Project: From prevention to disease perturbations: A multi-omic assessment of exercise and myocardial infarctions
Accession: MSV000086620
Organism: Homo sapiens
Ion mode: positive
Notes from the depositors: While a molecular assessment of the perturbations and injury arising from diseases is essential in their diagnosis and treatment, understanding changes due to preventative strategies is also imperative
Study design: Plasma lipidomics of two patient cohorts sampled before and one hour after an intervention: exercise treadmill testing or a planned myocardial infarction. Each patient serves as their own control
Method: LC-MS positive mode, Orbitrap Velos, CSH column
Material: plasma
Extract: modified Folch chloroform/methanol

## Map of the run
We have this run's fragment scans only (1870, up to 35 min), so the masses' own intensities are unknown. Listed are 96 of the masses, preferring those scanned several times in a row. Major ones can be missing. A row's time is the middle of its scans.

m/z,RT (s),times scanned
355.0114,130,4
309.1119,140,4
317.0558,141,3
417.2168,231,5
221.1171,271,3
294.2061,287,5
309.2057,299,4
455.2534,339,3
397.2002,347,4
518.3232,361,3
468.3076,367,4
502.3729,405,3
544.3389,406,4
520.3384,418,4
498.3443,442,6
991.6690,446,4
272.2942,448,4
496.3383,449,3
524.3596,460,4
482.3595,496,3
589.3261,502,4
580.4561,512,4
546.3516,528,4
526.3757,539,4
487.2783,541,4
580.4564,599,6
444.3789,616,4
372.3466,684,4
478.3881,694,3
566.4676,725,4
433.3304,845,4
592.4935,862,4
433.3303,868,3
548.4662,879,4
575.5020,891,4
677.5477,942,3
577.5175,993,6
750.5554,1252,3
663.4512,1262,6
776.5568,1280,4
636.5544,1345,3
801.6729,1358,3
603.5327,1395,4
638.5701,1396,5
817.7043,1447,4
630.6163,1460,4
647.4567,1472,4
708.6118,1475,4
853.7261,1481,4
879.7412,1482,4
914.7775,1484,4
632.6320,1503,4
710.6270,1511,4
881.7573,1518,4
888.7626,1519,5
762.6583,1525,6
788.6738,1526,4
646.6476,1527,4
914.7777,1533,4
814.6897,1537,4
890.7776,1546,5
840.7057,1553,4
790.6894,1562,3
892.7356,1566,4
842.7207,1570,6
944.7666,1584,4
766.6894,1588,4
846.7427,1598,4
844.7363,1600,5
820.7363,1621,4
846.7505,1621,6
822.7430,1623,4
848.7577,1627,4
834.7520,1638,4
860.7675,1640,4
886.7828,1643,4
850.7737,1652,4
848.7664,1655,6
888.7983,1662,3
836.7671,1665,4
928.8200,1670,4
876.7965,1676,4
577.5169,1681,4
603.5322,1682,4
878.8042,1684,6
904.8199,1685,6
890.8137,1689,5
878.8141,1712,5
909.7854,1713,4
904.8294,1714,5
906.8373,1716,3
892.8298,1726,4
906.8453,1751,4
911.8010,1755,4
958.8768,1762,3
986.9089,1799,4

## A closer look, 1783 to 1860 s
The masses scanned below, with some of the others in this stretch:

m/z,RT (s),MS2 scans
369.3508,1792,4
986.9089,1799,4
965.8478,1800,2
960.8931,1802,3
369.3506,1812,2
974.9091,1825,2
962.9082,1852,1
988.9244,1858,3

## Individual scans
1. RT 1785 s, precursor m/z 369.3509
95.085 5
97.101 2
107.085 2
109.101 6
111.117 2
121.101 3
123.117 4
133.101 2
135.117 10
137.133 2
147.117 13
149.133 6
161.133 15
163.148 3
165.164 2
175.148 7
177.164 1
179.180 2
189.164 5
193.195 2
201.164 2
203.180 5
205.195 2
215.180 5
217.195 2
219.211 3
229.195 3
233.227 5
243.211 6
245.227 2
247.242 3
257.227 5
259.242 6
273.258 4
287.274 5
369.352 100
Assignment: Composition C27H45+; not identified further.
Peak assignments: 95.085 C7H11+; 97.101 C7H13+; 107.085 C8H11+; 109.101 C8H13+; 111.117 C8H15+; 121.101 C9H13+; 123.117 C9H15+; 133.101 C10H13+; 135.117 C10H15+; 137.133 C10H17+; 147.117 C11H15+; 149.133 C11H17+; 161.133 C12H17+; 163.148 C12H19+; 165.164 C12H21+; 175.148 C13H19+ (C14H26 lost); 177.164 C13H21+ (C14H24 lost); 179.180 C13H23+ (C14H22 lost); 189.164 C14H21+ (C13H24 lost); 193.195 C14H25+ (C13H20 lost); 201.164 C15H21+ (C12H24 lost); 203.180 C15H23+ (C12H22 lost); 205.195 C15H25+ (C12H20 lost); 215.180 C16H23+ (C11H22 lost); 217.195 C16H25+ (C11H20 lost); 219.211 C16H27+ (C11H18 lost); 229.195 C17H25+ (C10H20 lost); 233.227 C17H29+ (C10H16 lost); 243.211 C18H27+ (C9H18 lost); 245.227 C18H29+ (C9H16 lost); 247.242 C18H31+ (C9H14 lost); 257.227 C19H29+ (C8H16 lost); 259.242 C19H31+ (C8H14 lost); 273.258 C20H33+ (C7H12 lost); 287.274 C21H35+ (C6H10 lost); 369.352 C27H45+ (precursor)

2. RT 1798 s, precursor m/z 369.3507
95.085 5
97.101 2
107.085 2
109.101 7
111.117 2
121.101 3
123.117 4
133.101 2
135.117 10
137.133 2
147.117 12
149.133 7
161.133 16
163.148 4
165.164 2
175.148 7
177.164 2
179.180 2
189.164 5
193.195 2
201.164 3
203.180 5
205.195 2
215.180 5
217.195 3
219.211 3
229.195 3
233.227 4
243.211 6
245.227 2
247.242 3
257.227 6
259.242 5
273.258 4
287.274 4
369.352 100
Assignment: Composition C27H45+; not identified further. Class: Steroids and steroid derivatives.
Peak assignments: 95.085 C7H11+; 97.101 C7H13+; 107.085 C8H11+; 109.101 C8H13+; 111.117 C8H15+; 121.101 C9H13+; 123.117 C9H15+; 133.101 C10H13+; 135.117 C10H15+; 137.133 C10H17+; 147.117 C11H15+; 149.133 C11H17+; 161.133 C12H17+; 163.148 C12H19+; 165.164 C12H21+; 175.148 C13H19+ (C14H26 lost); 177.164 C13H21+ (C14H24 lost); 179.180 C13H23+ (C14H22 lost); 189.164 C14H21+ (C13H24 lost); 193.195 C14H25+ (C13H20 lost); 201.164 C15H21+ (C12H24 lost); 203.180 C15H23+ (C12H22 lost); 205.195 C15H25+ (C12H20 lost); 215.180 C16H23+ (C11H22 lost); 217.195 C16H25+ (C11H20 lost); 219.211 C16H27+ (C11H18 lost); 229.195 C17H25+ (C10H20 lost); 233.227 C17H29+ (C10H16 lost); 243.211 C18H27+ (C9H18 lost); 245.227 C18H29+ (C9H16 lost); 247.242 C18H31+ (C9H14 lost); 257.227 C19H29+ (C8H16 lost); 259.242 C19H31+ (C8H14 lost); 273.258 C20H33+ (C7H12 lost); 287.274 C21H35+ (C6H10 lost); 369.352 C27H45+ (precursor)

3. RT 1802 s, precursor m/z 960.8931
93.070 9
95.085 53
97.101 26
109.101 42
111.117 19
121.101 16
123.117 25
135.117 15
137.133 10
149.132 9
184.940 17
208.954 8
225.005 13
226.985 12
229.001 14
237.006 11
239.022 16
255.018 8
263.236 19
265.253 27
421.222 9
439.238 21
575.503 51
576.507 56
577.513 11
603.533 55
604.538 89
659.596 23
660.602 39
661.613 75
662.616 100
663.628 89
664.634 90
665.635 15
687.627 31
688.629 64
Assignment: Lipid: TG 58:2 (C61H114O6, [M+NH4]+).
Peak assignments: 93.070 C7H9+; 95.085 C7H11+; 97.101 C7H13+; 109.101 C8H13+; 111.117 C8H15+; 121.101 C9H13+; 123.117 C9H15+; 135.117 C10H15+; 137.133 C10H17+; 149.132 C11H17+; 263.236 C18H31O+; 265.253 C18H33O+; 575.503 C37H67O4+; 603.533 C39H71O4+; 659.596 C43H79O4+; 660.602 C43H80O4+•; 661.613 C43H81O4+; 663.628 C43H83O4+; 687.627 C45H83O4+

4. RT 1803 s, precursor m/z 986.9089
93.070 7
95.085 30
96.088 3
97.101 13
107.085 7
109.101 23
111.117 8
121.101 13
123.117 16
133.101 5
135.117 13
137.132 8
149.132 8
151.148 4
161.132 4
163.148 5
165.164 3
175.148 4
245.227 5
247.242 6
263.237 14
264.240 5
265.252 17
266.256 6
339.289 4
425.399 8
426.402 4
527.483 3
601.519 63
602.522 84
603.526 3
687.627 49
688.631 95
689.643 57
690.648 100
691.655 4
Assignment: Lipid: TG 60:3 (C63H116O6, [M+NH4]+).
Peak assignments: 93.070 C7H9+; 95.085 C7H11+; 97.101 C7H13+; 107.085 C8H11+; 109.101 C8H13+; 111.117 C8H15+; 121.101 C9H13+; 123.117 C9H15+; 133.101 C10H13+; 135.117 C10H15+; 137.132 C10H17+; 149.132 C11H17+; 151.148 C11H19+; 163.148 C12H19+; 175.148 C13H19+; 245.227 C18H29+; 247.242 C18H31+; 263.237 C18H31O+; 265.252 C18H33O+; 425.399 C27H53O3+; 601.519 C39H69O4+; 687.627 C45H83O4+; 689.643 C45H85O4+

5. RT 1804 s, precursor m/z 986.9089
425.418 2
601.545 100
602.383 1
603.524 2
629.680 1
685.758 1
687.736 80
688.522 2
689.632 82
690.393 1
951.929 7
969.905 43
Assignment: Composition C63H120NO6+; not identified further.
Peak assignments: 601.545 C39H71NO3+•; 687.736 C48H95O+; 689.632 C44H83NO4+•; 969.905 C63H119NO5+•

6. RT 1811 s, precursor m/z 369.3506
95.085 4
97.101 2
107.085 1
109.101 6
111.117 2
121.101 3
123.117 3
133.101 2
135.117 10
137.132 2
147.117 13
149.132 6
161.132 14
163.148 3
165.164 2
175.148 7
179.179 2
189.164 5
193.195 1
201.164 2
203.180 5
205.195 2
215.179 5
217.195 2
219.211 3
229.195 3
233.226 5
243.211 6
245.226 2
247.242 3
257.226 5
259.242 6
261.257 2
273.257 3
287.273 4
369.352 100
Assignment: Composition C27H45+; not identified further. Class: Steroids and steroid derivatives.
Peak assignments: 95.085 C7H11+; 97.101 C7H13+; 107.085 C8H11+; 109.101 C8H13+; 111.117 C8H15+; 121.101 C9H13+; 123.117 C9H15+; 133.101 C10H13+; 135.117 C10H15+; 137.132 C10H17+; 147.117 C11H15+; 149.132 C11H17+; 161.132 C12H17+; 163.148 C12H19+; 165.164 C12H21+; 175.148 C13H19+ (C14H26 lost); 179.179 C13H23+ (C14H22 lost); 189.164 C14H21+ (C13H24 lost); 193.195 C14H25+ (C13H20 lost); 201.164 C15H21+ (C12H24 lost); 203.180 C15H23+ (C12H22 lost); 205.195 C15H25+ (C12H20 lost); 215.179 C16H23+ (C11H22 lost); 217.195 C16H25+ (C11H20 lost); 219.211 C16H27+ (C11H18 lost); 229.195 C17H25+ (C10H20 lost); 233.226 C17H29+ (C10H16 lost); 243.211 C18H27+ (C9H18 lost); 245.226 C18H29+ (C9H16 lost); 247.242 C18H31+ (C9H14 lost); 257.226 C19H29+ (C8H16 lost); 259.242 C19H31+ (C8H14 lost); 261.257 C19H33+ (C8H12 lost); 273.257 C20H33+ (C7H12 lost); 287.273 C21H35+ (C6H10 lost); 369.352 C27H45+ (precursor)

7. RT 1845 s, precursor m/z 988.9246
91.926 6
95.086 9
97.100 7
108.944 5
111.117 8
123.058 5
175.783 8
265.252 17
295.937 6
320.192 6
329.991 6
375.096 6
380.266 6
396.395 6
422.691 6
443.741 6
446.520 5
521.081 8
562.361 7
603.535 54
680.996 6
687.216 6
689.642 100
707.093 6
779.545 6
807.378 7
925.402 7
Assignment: [M+NH4]+ of TG 60:2, C63H118O6 (rule-based lipid annotation).
Peak assignments: 95.086 C7H11+; 97.100 C7H13+; 111.117 C8H15+; 265.252 C18H33O+; 603.535 C39H71O4+; 689.642 C45H85O4+

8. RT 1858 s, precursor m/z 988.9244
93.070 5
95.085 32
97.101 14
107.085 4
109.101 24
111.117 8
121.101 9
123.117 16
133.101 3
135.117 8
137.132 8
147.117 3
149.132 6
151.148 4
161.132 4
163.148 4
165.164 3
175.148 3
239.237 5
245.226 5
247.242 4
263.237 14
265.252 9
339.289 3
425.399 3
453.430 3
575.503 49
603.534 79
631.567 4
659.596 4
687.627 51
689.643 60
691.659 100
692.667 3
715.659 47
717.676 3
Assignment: Level 3: TG 60:2 | C63H118O6 | [M+NH4]+.
Peak assignments: 93.070 C7H9+; 95.085 C7H11+; 97.101 C7H13+; 109.101 C8H13+; 111.117 C8H15+; 121.101 C9H13+; 123.117 C9H15+; 135.117 C10H15+; 137.132 C10H17+; 149.132 C11H17+; 151.148 C11H19+; 239.237 C16H31O+; 245.226 C18H29+; 263.237 C18H31O+; 265.252 C18H33O+; 575.503 C37H67O4+; 603.534 C39H71O4+; 631.567 C41H75O4+; 687.627 C45H83O4+; 689.643 C45H85O4+; 691.659 C45H87O4+; 715.659 C47H87O4+

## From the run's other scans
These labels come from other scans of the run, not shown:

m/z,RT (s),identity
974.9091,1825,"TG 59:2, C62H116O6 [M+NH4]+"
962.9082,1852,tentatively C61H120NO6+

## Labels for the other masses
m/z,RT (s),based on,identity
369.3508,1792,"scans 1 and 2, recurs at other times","C27H45+ (perhaps background, or a peak's tail)"
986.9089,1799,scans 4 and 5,"TG 60:3, C63H116O6 [M+NH4]+"
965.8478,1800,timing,probably [M+Na]+ of the molecule that gives 960.8931 (TG 58:2)
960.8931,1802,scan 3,"TG 58:2, C61H114O6 [M+NH4]+"
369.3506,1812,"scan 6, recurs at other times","C27H45+ (perhaps background, or a peak's tail)"
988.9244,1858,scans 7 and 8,"TG 60:2, C63H118O6 [M+NH4]+"

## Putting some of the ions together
- At 1802 s, 2 masses probably come from one molecule, TG 58:2 (C61H114O6): 960.8931 [M+NH4]+ and 965.8478 [M+Na]+.